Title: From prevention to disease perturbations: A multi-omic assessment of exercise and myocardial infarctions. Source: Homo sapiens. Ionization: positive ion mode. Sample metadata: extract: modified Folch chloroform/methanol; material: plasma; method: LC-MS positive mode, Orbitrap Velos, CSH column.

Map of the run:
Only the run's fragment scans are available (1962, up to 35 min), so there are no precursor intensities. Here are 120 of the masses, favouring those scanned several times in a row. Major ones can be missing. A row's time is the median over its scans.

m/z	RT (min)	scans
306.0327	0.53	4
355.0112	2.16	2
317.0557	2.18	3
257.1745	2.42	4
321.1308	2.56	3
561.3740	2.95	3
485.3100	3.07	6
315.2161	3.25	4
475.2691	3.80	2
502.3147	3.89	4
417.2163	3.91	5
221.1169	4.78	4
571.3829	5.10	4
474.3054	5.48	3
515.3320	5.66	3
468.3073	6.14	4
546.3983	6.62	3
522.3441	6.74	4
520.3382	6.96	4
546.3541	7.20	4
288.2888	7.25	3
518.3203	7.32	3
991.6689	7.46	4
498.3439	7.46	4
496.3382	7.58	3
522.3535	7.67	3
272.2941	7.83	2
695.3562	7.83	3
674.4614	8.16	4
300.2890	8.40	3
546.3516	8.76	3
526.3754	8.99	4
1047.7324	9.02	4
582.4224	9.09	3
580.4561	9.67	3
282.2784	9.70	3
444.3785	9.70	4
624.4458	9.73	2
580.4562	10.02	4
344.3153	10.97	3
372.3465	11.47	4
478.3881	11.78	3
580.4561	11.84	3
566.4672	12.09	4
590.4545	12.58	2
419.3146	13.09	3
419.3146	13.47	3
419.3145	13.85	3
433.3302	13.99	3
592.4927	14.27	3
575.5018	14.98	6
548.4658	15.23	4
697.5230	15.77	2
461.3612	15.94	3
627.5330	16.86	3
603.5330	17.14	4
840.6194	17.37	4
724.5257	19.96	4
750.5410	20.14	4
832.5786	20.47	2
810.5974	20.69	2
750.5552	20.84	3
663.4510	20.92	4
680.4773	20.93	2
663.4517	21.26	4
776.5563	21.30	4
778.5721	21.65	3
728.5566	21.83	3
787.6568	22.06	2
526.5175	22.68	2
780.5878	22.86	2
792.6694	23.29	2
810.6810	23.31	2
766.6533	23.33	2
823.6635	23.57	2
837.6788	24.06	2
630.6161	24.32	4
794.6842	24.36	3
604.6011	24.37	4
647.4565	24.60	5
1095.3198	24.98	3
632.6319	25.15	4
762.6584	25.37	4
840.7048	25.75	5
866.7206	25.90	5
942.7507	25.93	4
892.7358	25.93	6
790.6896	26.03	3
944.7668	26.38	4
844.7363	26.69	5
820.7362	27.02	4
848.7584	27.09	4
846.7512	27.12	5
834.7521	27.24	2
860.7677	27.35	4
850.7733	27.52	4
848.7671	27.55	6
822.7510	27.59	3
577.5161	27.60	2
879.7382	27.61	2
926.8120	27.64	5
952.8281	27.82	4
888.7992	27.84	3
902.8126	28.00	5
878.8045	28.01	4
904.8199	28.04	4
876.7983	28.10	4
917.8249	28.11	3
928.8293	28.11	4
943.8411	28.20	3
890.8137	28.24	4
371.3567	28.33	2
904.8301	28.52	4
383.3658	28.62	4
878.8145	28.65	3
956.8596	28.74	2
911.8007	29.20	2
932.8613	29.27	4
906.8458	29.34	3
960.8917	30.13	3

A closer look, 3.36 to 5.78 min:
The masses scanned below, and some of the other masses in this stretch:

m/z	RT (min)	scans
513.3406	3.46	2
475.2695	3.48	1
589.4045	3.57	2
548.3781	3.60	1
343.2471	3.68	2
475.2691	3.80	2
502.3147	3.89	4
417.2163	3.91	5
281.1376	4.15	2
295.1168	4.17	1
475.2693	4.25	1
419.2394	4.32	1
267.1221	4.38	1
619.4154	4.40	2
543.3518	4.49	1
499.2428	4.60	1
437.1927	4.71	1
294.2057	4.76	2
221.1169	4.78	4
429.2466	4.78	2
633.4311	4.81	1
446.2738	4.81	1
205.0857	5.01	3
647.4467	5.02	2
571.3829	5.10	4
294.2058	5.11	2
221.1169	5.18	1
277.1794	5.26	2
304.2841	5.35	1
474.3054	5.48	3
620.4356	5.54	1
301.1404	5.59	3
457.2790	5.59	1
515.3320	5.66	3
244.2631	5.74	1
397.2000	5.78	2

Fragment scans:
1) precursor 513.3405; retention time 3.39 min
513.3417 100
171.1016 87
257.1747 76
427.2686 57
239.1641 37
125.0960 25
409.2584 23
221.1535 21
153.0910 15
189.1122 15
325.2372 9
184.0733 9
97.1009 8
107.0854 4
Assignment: Best ion formula, uncertain: C28H49O8+.
Fragment ions:
- 97.1009 = C7H13+
- 107.0854 = C8H11+
- 125.0960 = C8H13O+
- 153.0910 = C9H13O2+
- 171.1016 = C9H15O3+
- 189.1122 = C9H17O4+
- 221.1535 = C14H21O2+
- 239.1641 = C14H23O3+
- 257.1747 = C14H25O4+
- 325.2372 = C19H33O4+
- 409.2584 = C23H37O6+
- 427.2686 = C23H39O7+
- 513.3417 = C28H49O8+ precursor

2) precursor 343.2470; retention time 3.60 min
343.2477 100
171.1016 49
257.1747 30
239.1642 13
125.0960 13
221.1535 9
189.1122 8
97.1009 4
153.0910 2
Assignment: Formula only (level 4): C19H34O5, [M+H]+.
Fragment ions:
- 97.1009 = C7H13+
- 125.0960 = C8H13O+
- 153.0910 = C9H13O2+
- 171.1016 = C9H15O3+
- 189.1122 = C9H17O4+
- 239.1642 = C14H23O3+
- 257.1747 = C14H25O4+
- 343.2477 = C19H35O5+ precursor

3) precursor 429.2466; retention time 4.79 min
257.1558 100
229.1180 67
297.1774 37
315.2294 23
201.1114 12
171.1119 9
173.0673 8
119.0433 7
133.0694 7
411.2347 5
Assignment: The ion is C22H37O8+. This scan alone may not settle the call. Some main peaks are unassigned, so the spectrum may be mixed.

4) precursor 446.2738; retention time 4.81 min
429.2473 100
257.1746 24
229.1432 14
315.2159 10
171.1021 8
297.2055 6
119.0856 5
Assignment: Best ion formula, uncertain: C22H40NO8+. This ion alone may not settle the call.
Fragment ions:
- 119.0856 = C9H11+
- 171.1021 = C9H15O3+
- 229.1432 = C12H21O4+
- 257.1746 = C14H25O4+
- 297.2055 = C17H29O4+
- 315.2159 = C17H31O5+
- 429.2473 = C22H37O8+

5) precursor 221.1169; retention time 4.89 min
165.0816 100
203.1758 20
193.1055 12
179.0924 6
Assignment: The ion is C13H17O3+. This scan alone may not settle the call. Some main peaks are unassigned, so the spectrum may be mixed.

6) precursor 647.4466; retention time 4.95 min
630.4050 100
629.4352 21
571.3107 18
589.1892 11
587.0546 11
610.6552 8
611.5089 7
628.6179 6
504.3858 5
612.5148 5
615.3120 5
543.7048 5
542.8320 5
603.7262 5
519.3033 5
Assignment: Best ion formula, uncertain: C33H63N2O10+. This ion alone may not settle the call.

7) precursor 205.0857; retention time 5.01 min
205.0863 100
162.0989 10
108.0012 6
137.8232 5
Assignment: Best ion formula, uncertain: C12H13O3+. This scan alone may not settle the call.

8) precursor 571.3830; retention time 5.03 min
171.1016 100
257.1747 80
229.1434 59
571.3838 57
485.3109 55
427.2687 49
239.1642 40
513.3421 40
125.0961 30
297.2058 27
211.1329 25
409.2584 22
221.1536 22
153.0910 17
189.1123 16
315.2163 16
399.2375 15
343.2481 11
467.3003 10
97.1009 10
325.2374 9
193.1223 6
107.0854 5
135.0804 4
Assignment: Best ion formula, uncertain: C31H55O9+.
Fragment ions:
- 97.1009 = C7H13+
- 107.0854 = C8H11+
- 125.0961 = C8H13O+
- 135.0804 = C9H11O+
- 153.0910 = C9H13O2+
- 171.1016 = C9H15O3+
- 189.1123 = C9H17O4+
- 193.1223 = C12H17O2+
- 211.1329 = C12H19O3+
- 221.1536 = C14H21O2+
- 229.1434 = C12H21O4+
- 239.1642 = C14H23O3+
- 257.1747 = C14H25O4+
- 297.2058 = C17H29O4+
- 315.2163 = C17H31O5+
- 325.2374 = C19H33O4+
- 343.2481 = C19H35O5+
- 399.2375 = C21H35O7+
- 409.2584 = C23H37O6+
- 427.2687 = C23H39O7+
- 467.3003 = C26H43O7+
- 485.3109 = C26H45O8+
- 513.3421 = C28H49O8+
- 571.3838 = C31H55O9+ precursor

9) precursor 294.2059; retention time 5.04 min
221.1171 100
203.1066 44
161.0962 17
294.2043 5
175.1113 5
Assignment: The ion is C17H28NO3+. Class: Benzene and substituted derivatives.
Fragment ions:
- 161.0962 = C11H13O+
- 175.1113 = C12H15O+
- 221.1171 = C13H17O3+
- 294.2043 = C17H28NO3+ precursor

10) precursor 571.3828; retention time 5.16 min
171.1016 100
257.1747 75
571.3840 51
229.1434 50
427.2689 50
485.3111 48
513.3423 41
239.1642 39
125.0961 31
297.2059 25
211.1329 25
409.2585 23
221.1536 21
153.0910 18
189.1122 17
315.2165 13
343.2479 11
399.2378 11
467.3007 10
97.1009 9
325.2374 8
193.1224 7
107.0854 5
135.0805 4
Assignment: Best ion formula, uncertain: C31H55O9+.
Fragment ions:
- 97.1009 = C7H13+
- 107.0854 = C8H11+
- 125.0961 = C8H13O+
- 135.0805 = C9H11O+
- 153.0910 = C9H13O2+
- 171.1016 = C9H15O3+
- 189.1122 = C9H17O4+
- 193.1224 = C12H17O2+
- 211.1329 = C12H19O3+
- 221.1536 = C14H21O2+
- 229.1434 = C12H21O4+
- 239.1642 = C14H23O3+
- 257.1747 = C14H25O4+
- 297.2059 = C17H29O4+
- 315.2165 = C17H31O5+
- 325.2374 = C19H33O4+
- 343.2479 = C19H35O5+
- 399.2378 = C21H35O7+
- 409.2585 = C23H37O6+
- 427.2689 = C23H39O7+
- 467.3007 = C26H43O7+
- 485.3111 = C26H45O8+
- 513.3423 = C28H49O8+
- 571.3840 = C31H55O9+ precursor

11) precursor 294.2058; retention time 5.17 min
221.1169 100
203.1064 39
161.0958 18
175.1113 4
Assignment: The ion is C17H28NO3+. Class: Benzene and substituted derivatives.
Fragment ions:
- 161.0958 = C11H13O+
- 175.1113 = C12H15O+
- 221.1169 = C13H17O3+

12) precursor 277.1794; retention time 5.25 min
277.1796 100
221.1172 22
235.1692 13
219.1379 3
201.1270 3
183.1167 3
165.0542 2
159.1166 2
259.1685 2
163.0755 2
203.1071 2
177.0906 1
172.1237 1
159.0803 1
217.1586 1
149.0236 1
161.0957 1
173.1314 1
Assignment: The ion is C17H25O3+.
Fragment ions:
- 149.0236 = C8H5O3+
- 159.0803 = C11H11O+
- 159.1166 = C12H15+
- 161.0957 = C11H13O+
- 163.0755 = C10H11O2+
- 165.0542 = C9H9O3+
- 173.1314 = C13H17+
- 177.0906 = C11H13O2+
- 183.1167 = C14H15+
- 201.1270 = C14H17O+
- 203.1071 = C13H15O2+
- 217.1586 = C15H21O+
- 219.1379 = C14H19O2+
- 221.1172 = C13H17O3+
- 235.1692 = C15H23O2+
- 259.1685 = C17H23O2+
- 277.1796 = C17H25O3+ precursor

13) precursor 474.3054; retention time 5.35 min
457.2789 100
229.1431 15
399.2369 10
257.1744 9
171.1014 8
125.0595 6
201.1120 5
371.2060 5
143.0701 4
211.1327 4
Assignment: Best formula C24H40O8 as [M+NH4]+; not identified further.
Fragment ions:
- 125.0595 = C7H9O2+
- 143.0701 = C7H11O3+
- 171.1014 = C9H15O3+
- 201.1120 = C10H17O4+
- 211.1327 = C12H19O3+
- 229.1431 = C12H21O4+
- 257.1744 = C14H25O4+
- 371.2060 = C19H31O7+
- 399.2369 = C21H35O7+
- 457.2789 = C24H41O8+

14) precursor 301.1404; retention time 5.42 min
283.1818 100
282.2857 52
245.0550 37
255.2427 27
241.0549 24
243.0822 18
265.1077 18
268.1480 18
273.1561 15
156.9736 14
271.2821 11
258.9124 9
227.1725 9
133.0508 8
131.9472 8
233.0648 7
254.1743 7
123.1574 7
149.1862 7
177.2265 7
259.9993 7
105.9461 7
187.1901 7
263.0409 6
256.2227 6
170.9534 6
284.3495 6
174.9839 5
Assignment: Best ion formula, uncertain: C16H22NaO4+. This scan alone may not settle the call.

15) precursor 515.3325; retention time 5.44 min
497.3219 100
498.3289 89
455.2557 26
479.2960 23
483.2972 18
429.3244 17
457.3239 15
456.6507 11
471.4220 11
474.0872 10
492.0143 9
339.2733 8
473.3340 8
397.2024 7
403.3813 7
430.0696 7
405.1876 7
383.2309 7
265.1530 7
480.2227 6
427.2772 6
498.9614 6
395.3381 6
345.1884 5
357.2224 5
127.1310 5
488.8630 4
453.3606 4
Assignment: Best ion formula, uncertain: C29H48NaO6+.

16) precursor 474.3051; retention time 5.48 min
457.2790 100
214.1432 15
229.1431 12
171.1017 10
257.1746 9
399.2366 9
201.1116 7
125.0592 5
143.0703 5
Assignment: Formula only (level 4): C24H40O8, [M+NH4]+.
Fragment ions:
- 125.0592 = C7H9O2+
- 143.0703 = C7H11O3+
- 171.1017 = C9H15O3+
- 201.1116 = C10H17O4+
- 214.1432 = C11H20NO3+
- 229.1431 = C12H21O4+
- 257.1746 = C14H25O4+
- 399.2366 = C21H35O7+
- 457.2790 = C24H41O8+

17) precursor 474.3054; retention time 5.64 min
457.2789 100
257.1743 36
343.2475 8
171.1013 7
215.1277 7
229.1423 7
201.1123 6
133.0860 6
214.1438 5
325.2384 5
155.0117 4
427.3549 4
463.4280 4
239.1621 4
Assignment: Losses from the precursor: NH3 to 457.2789. Formula candidates: C24H44NO8+, score 0.89. If right, neutral C24H40O8, [M+NH4]+. If C24H44NO8+: fragment formulas: 457.2789 C24H41O8+, 343.2475 C19H35O5+, 257.1743 C14H25O4+, 229.1423 C12H21O4+, 215.1277 C11H19O4+, 214.1438 C11H20NO3+, 201.1123 C10H17O4+, 171.1013 C9H15O3+, 133.0860 C6H13O3+. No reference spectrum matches.

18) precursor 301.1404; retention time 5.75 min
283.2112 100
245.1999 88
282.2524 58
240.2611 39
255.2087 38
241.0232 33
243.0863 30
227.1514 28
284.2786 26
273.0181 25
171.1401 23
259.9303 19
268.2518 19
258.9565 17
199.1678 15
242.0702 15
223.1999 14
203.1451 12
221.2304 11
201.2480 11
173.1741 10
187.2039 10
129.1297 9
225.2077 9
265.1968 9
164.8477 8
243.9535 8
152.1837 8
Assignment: Best ion formula, uncertain: C16H22NaO4+. This scan alone may not settle the call.

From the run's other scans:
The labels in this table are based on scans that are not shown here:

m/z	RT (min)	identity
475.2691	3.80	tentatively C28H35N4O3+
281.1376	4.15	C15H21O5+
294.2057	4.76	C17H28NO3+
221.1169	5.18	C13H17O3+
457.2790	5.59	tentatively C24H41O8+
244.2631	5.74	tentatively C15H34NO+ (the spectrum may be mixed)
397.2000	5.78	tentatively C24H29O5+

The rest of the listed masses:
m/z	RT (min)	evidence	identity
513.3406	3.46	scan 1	tentatively C28H49O8+
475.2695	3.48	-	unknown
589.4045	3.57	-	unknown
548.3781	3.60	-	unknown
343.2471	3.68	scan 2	probably C19H34O5 [M+H]+
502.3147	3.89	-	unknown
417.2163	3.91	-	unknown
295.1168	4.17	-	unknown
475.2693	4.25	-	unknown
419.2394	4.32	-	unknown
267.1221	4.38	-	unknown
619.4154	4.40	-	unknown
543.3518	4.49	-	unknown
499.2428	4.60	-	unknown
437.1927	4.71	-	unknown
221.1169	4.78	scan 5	probably C13H17O3+ (the spectrum may be mixed)
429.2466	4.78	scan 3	probably C22H37O8+ (the spectrum may be mixed)
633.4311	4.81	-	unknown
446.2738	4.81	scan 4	tentatively C22H40NO8+
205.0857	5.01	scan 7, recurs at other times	tentatively C12H13O3+ (perhaps background, or a peak's tail)
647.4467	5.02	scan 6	tentatively C33H63N2O10+
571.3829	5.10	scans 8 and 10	tentatively C31H55O9+
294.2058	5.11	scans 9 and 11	C17H28NO3+
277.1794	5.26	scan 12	C17H25O3+
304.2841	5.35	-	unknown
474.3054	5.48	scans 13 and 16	probably C24H40O8 [M+NH4]+
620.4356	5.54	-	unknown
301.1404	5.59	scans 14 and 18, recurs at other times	tentatively C16H22NaO4+ (perhaps background, or a peak's tail)
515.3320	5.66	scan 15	tentatively C29H48NaO6+